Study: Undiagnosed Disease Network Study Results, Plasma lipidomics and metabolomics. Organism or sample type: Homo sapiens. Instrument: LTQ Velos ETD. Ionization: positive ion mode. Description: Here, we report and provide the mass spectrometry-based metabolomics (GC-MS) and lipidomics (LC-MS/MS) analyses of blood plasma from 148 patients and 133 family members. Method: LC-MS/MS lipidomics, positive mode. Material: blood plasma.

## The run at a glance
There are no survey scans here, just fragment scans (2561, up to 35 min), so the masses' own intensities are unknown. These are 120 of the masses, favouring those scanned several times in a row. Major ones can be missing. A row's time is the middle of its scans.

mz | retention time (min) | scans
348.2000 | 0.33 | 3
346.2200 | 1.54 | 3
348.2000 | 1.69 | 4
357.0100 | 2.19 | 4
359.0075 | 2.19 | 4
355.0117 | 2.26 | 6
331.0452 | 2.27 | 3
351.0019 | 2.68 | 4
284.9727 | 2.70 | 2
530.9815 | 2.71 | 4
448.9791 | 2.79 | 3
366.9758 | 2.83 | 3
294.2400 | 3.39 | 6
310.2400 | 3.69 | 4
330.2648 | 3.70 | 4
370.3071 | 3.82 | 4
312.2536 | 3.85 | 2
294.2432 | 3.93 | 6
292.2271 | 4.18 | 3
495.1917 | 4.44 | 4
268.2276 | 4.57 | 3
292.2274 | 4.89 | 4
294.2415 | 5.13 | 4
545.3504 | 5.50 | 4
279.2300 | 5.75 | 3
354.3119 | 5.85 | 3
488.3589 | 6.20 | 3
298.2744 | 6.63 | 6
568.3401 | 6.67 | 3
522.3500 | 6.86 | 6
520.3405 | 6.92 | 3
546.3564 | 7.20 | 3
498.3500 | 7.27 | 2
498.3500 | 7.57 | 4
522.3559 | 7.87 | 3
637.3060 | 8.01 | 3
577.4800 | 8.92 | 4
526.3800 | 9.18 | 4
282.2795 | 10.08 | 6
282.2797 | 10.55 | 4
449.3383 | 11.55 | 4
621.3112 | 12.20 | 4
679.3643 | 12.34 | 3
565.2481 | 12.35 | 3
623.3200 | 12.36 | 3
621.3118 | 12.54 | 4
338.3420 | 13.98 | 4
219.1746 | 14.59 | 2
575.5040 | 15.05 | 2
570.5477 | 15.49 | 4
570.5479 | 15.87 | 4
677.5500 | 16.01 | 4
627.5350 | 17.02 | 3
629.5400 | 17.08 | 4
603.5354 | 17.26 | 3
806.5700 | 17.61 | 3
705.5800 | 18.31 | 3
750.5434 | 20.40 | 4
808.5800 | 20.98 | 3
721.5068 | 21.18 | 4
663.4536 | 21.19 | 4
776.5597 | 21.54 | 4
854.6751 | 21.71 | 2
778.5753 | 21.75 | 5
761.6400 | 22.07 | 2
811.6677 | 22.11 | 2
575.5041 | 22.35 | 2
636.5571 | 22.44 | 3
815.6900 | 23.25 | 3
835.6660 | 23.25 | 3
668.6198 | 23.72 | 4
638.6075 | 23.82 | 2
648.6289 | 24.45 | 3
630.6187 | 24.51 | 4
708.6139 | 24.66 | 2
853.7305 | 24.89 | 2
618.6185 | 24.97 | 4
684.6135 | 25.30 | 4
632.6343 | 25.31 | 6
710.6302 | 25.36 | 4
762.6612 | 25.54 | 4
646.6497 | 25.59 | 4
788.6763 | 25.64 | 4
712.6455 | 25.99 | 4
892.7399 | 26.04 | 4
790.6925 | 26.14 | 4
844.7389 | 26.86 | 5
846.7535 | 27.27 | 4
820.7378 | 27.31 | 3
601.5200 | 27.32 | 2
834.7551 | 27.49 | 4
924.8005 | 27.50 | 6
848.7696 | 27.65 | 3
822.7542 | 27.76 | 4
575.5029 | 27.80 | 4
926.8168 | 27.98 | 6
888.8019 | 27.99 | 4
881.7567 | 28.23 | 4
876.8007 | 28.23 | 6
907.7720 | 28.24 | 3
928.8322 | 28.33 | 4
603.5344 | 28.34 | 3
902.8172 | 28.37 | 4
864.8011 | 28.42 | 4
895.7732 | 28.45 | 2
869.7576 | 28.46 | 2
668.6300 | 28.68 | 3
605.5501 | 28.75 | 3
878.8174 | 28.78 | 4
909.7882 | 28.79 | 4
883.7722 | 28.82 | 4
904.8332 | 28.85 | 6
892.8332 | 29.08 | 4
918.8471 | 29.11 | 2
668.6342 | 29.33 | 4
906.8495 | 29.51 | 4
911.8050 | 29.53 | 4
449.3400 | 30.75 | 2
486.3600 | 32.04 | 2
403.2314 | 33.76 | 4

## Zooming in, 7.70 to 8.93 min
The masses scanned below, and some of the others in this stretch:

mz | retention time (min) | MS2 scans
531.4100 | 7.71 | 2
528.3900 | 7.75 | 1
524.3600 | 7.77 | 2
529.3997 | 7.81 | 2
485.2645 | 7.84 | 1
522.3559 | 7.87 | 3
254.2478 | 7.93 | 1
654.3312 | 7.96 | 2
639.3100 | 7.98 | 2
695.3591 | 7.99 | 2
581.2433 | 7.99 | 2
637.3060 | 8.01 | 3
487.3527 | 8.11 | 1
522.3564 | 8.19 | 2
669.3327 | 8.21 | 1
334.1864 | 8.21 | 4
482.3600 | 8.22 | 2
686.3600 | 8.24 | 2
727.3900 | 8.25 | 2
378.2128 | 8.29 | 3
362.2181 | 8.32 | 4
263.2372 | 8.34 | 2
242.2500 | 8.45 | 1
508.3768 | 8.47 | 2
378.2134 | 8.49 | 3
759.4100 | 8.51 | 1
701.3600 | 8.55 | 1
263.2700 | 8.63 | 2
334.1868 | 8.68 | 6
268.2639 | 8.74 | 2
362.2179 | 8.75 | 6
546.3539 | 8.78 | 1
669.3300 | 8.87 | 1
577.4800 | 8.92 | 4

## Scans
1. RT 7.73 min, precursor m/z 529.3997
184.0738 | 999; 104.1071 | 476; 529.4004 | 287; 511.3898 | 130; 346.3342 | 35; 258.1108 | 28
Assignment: Precursor loses H2O to 511.3898. Formula candidates: C32H53N2O4+, score 0.84; C25H58N2O7P+, score 0.16. The first would be C32H52N2O4 as [M+H]+. Under C32H53N2O4+: assigned ions: 511.3898 C32H51N2O3+, 104.1071 C5H14NO+.

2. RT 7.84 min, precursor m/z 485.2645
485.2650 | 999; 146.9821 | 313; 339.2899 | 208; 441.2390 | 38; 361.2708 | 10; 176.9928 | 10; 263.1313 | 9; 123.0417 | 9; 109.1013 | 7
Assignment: Ion C23H43NaO7P+, likely [M+Na]+ of C23H43O7P; structure open.
Peak assignments: 485.2650 C23H43NaO7P+ (precursor); 339.2899 C21H39O3+; 146.9821 C2H5NaO4P+
Ranked candidates for C23H43O7P [M+Na]+: CCCCCCCCC=CCCCCCCCC(=O)OCC(O)COP1(=O)OCCO1 (in silico), p=17%; C=COP(=O)(O)OCC(O)COC(=O)CCCCCCCC=CCCCCCCCC (in silico), p=3%; none of these, p=80%

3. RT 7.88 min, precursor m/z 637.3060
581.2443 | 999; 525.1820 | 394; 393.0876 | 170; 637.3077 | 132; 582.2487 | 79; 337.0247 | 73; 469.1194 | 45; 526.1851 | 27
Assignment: Ion formula probably C33H51O8P2+.
Peak assignments: 637.3077 C33H51O8P2+ (precursor); 581.2443 C29H43O8P2+; 525.1820 C25H35O8P2+; 469.1194 C21H27O8P2+; 393.0876 C15H23O8P2+; 337.0247 C11H15O8P2+
Ranked candidates for C33H50O8P2 [M+H]+: CC(C)(C)c1ccc(OP2(=O)OCC3(CO2)COP(=O)(Oc2ccc(C(C)(C)C)cc2C(C)(C)C)OC3)c(C(C)(C)C)c1, p=47%; none of these, p=53%

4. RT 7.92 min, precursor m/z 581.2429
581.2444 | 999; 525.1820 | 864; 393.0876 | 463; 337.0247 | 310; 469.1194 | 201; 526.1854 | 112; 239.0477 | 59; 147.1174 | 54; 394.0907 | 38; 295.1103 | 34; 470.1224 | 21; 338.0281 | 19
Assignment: Precursor loses C4H8 to 525.1820. Fragments with one fitting formula: 147.1174 C11H15+.

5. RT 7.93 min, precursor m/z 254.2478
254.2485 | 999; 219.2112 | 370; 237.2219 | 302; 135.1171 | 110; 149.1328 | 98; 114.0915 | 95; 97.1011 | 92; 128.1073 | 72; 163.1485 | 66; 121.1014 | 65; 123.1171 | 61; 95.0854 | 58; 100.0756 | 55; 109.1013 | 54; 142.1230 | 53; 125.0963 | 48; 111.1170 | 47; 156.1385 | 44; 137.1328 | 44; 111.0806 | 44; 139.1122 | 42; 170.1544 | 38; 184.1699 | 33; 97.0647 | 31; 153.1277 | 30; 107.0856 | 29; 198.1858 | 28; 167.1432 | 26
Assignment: Ion C16H32NO+, likely [M+H]+ of C16H31NO; structure open. Class: Fatty Acyls.
Peak assignments: 254.2485 C16H32NO+ (precursor); 237.2219 C16H29O+; 219.2112 C16H27+; 198.1858 C12H24NO+; 184.1699 C11H22NO+; 170.1544 C10H20NO+; 167.1432 C11H19O+; 156.1385 C9H18NO+; 153.1277 C10H17O+; 142.1230 C8H16NO+; 139.1122 C9H15O+; 137.1328 C10H17+; 135.1171 C10H15+; 128.1073 C7H14NO+; 125.0963 C8H13O+; 123.1171 C9H15+; 121.1014 C9H13+; 114.0915 C6H12NO+; 111.1170 C8H15+; 111.0806 C7H11O+; 109.1013 C8H13+; 107.0856 C8H11+; 100.0756 C5H10NO+; 97.1011 C7H13+; 97.0647 C6H9O+; 95.0854 C7H11+

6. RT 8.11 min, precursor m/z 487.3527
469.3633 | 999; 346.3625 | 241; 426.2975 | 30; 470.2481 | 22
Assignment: Ion formula probably C29H47N2O4+. This scan alone may not settle the call. Much of the strong signal is not assigned to this ion.

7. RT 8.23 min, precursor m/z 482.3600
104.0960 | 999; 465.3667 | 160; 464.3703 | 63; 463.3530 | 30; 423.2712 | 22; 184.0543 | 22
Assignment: Composition C24H53NO6P+; not identified further. This scan alone may not settle the call. Much of the strong signal is not assigned to this ion.

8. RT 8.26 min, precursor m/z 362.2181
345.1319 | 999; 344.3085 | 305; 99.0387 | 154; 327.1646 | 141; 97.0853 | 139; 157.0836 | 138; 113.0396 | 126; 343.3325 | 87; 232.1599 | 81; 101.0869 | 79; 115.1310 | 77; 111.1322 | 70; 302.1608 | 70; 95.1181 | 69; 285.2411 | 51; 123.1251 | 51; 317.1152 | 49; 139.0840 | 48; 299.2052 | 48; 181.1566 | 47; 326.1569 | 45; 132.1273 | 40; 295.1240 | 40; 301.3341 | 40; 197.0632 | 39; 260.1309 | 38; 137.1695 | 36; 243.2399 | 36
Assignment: Composition C17H32NO7+; not identified further. This scan alone may not settle the call.

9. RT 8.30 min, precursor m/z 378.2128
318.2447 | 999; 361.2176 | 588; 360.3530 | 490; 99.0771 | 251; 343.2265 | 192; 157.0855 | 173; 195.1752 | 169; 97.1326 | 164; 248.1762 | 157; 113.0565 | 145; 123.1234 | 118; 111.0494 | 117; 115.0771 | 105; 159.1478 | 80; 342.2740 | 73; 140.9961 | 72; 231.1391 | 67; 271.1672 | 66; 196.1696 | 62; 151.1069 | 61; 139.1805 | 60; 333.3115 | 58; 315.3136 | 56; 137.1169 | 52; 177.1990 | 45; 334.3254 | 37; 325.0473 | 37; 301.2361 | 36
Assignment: Ion formula probably C17H32NO8+. This scan alone may not settle the call.

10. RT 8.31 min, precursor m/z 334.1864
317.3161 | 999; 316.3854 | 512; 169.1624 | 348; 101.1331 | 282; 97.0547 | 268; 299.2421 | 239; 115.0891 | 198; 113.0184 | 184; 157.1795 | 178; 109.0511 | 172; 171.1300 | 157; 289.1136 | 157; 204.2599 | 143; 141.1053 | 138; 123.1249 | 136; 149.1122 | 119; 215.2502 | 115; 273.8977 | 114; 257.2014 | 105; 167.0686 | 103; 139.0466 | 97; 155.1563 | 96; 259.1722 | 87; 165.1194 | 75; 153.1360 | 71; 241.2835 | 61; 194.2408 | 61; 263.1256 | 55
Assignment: Fragments with one fitting formula: 109.0511 C4H5N4+, 101.1331 C7H17+.

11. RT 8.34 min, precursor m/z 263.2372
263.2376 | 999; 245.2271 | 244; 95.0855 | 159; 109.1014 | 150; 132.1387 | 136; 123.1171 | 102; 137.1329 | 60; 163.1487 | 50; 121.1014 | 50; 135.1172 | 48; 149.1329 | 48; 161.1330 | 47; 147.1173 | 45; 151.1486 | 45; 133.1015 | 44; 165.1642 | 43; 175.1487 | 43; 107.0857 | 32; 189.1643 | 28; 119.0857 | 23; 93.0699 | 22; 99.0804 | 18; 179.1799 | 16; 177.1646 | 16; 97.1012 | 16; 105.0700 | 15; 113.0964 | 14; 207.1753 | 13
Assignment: Ion formula probably C18H31O+. This scan alone may not settle the call.
Peak assignments: 263.2376 C18H31O+ (precursor); 245.2271 C18H29+; 207.1753 C14H23O+; 189.1643 C14H21+; 179.1799 C13H23+; 177.1646 C13H21+; 175.1487 C13H19+; 165.1642 C12H21+; 163.1487 C12H19+; 161.1330 C12H17+; 151.1486 C11H19+; 149.1329 C11H17+; 147.1173 C11H15+; 137.1329 C10H17+; 135.1172 C10H15+; 133.1015 C10H13+; 123.1171 C9H15+; 121.1014 C9H13+; 119.0857 C9H11+; 113.0964 C7H13O+; 109.1014 C8H13+; 107.0857 C8H11+; 105.0700 C8H9+; 99.0804 C6H11O+; 97.1012 C7H13+; 95.0855 C7H11+; 93.0699 C7H9+

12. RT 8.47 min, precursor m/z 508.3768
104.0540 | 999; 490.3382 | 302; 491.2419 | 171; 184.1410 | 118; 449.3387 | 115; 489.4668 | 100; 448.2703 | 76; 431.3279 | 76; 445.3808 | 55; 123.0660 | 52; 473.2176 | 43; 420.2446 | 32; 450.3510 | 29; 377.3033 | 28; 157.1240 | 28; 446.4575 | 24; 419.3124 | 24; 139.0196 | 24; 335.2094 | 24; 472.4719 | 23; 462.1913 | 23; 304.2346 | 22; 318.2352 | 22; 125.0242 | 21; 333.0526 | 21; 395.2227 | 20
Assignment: Ion formula probably C26H55NO6P+.

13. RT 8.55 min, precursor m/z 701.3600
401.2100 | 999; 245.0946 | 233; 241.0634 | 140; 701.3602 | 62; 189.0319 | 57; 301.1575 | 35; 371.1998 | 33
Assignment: Ion formula probably C35H59O10P2+.
Peak assignments: 701.3602 C35H59O10P2+ (precursor); 401.2100 C20H34O6P+; 245.0946 C11H18O4P+; 241.0634 C11H14O4P+; 189.0319 C7H10O4P+

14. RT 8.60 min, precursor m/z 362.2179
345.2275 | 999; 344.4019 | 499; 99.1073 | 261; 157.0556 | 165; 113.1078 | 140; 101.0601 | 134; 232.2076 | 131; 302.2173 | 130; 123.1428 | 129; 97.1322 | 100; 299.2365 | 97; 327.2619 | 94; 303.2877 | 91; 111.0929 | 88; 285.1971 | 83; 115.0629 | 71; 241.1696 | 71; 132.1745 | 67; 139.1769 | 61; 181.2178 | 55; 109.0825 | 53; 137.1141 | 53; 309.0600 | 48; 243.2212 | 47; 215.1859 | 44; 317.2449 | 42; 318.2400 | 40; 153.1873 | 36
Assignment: Composition C17H32NO7+; not identified further. This scan alone may not settle the call.

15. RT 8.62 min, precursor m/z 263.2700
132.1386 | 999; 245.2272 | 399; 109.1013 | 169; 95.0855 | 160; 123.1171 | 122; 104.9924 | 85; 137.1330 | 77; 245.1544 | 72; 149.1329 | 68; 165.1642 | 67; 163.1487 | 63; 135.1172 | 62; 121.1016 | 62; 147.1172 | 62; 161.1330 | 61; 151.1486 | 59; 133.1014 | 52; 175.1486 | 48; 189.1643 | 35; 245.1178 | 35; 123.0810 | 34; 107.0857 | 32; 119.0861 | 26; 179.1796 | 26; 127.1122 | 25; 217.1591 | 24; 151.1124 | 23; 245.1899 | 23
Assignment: Ion formula probably C14H35N2O2+.
Peak assignments: 137.1330 C10H17+; 135.1172 C10H15+; 132.1386 C7H18NO+; 123.1171 C9H15+; 121.1016 C9H13+; 109.1013 C8H13+; 95.0855 C7H11+

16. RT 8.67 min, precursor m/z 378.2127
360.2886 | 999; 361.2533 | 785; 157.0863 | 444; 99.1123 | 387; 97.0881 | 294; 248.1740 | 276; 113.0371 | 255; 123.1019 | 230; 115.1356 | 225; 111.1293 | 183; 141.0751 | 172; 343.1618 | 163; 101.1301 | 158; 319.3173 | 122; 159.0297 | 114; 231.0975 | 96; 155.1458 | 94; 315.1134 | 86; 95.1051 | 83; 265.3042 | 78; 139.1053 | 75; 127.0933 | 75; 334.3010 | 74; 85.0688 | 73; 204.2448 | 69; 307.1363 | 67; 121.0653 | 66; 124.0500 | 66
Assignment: Fragments with one fitting formula: 157.0863 C8H13O3+, 121.0653 C8H9O+.

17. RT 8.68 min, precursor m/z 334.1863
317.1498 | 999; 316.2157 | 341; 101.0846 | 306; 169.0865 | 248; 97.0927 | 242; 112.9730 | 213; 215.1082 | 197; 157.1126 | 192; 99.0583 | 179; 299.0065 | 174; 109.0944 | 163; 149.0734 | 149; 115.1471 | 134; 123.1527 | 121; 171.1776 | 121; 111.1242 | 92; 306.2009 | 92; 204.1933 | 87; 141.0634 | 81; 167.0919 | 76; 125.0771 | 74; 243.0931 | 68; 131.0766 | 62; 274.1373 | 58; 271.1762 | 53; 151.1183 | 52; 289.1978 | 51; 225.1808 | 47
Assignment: Composition C15H28NO7+; not identified further. This scan alone may not settle the call.

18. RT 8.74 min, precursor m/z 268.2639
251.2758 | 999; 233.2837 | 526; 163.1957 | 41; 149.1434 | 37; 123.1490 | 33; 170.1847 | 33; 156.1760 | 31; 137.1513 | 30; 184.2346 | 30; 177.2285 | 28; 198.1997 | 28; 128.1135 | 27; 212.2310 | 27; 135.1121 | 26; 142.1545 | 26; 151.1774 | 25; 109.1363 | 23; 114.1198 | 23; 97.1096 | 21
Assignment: Composition C17H34NO+; not identified further. This scan alone may not settle the call. Much of the strong signal is not assigned to this ion.

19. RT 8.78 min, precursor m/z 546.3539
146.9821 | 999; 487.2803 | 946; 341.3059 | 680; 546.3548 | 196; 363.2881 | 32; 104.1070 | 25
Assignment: Probably LPC 18:0, C26H54NO7P, as [M+Na]+.
Peak assignments: 546.3548 C26H54NNaO7P+ (precursor); 487.2803 C23H45NaO7P+; 341.3059 C21H41O3+; 146.9821 C2H5NaO4P+

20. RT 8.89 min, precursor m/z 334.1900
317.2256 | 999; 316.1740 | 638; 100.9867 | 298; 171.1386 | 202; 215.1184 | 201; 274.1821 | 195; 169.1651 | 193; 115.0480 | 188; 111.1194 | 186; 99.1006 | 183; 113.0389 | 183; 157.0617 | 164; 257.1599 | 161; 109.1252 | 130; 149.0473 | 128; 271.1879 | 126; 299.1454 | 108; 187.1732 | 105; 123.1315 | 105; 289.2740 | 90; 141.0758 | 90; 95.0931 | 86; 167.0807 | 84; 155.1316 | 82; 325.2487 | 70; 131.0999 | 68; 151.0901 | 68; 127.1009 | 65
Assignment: Fragments with one fitting formula: 171.1386 C10H19O2+, 113.0389 C9H5+.

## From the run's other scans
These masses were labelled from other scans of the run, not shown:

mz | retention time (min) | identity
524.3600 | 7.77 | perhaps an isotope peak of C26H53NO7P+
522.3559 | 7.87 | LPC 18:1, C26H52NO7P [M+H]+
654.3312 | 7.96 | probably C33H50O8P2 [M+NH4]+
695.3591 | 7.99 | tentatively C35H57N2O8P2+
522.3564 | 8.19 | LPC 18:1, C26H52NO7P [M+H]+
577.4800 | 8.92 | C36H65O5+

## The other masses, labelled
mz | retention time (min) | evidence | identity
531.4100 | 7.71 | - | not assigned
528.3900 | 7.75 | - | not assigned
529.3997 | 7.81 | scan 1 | not assigned
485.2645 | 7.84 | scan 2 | probably C23H43O7P [M+Na]+
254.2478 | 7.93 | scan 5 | probably C16H31NO [M+H]+
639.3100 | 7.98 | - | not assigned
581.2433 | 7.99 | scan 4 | not assigned
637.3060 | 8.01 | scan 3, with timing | probably [M+H]+ of the molecule that gives 654.3312 (C33H50O8P2)
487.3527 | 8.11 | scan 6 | tentatively C29H47N2O4+ (the spectrum may be mixed)
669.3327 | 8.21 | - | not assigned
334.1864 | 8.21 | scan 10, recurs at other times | not assigned (perhaps background, or a peak's tail)
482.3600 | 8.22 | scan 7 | probably C24H53NO6P+ (the spectrum may be mixed)
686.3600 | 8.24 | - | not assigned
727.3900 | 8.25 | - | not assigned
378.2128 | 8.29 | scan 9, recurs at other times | tentatively C17H32NO8+ (perhaps background, or a peak's tail)
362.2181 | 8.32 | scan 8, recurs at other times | probably C17H32NO7+ (perhaps background, or a peak's tail)
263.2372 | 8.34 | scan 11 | tentatively C18H31O+
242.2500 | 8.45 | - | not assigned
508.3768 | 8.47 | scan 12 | tentatively C26H55NO6P+
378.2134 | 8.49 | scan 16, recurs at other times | not assigned (perhaps background, or a peak's tail)
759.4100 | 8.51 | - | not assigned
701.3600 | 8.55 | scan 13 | tentatively C35H59O10P2+
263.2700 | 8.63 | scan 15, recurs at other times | tentatively C14H35N2O2+ (perhaps background, or a peak's tail)
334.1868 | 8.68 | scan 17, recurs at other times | probably C15H28NO7+ (perhaps background, or a peak's tail)
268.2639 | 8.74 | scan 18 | probably C17H34NO+ (the spectrum may be mixed)
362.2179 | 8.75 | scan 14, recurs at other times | probably C17H32NO7+ (perhaps background, or a peak's tail)
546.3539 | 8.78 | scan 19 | likely LPC 18:0, C26H54NO7P [M+Na]+
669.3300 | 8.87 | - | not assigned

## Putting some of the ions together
- At 7.96 min, 2 masses probably come from one molecule, C33H50O8P2: 654.3312 [M+NH4]+ and 637.3060 [M+H]+.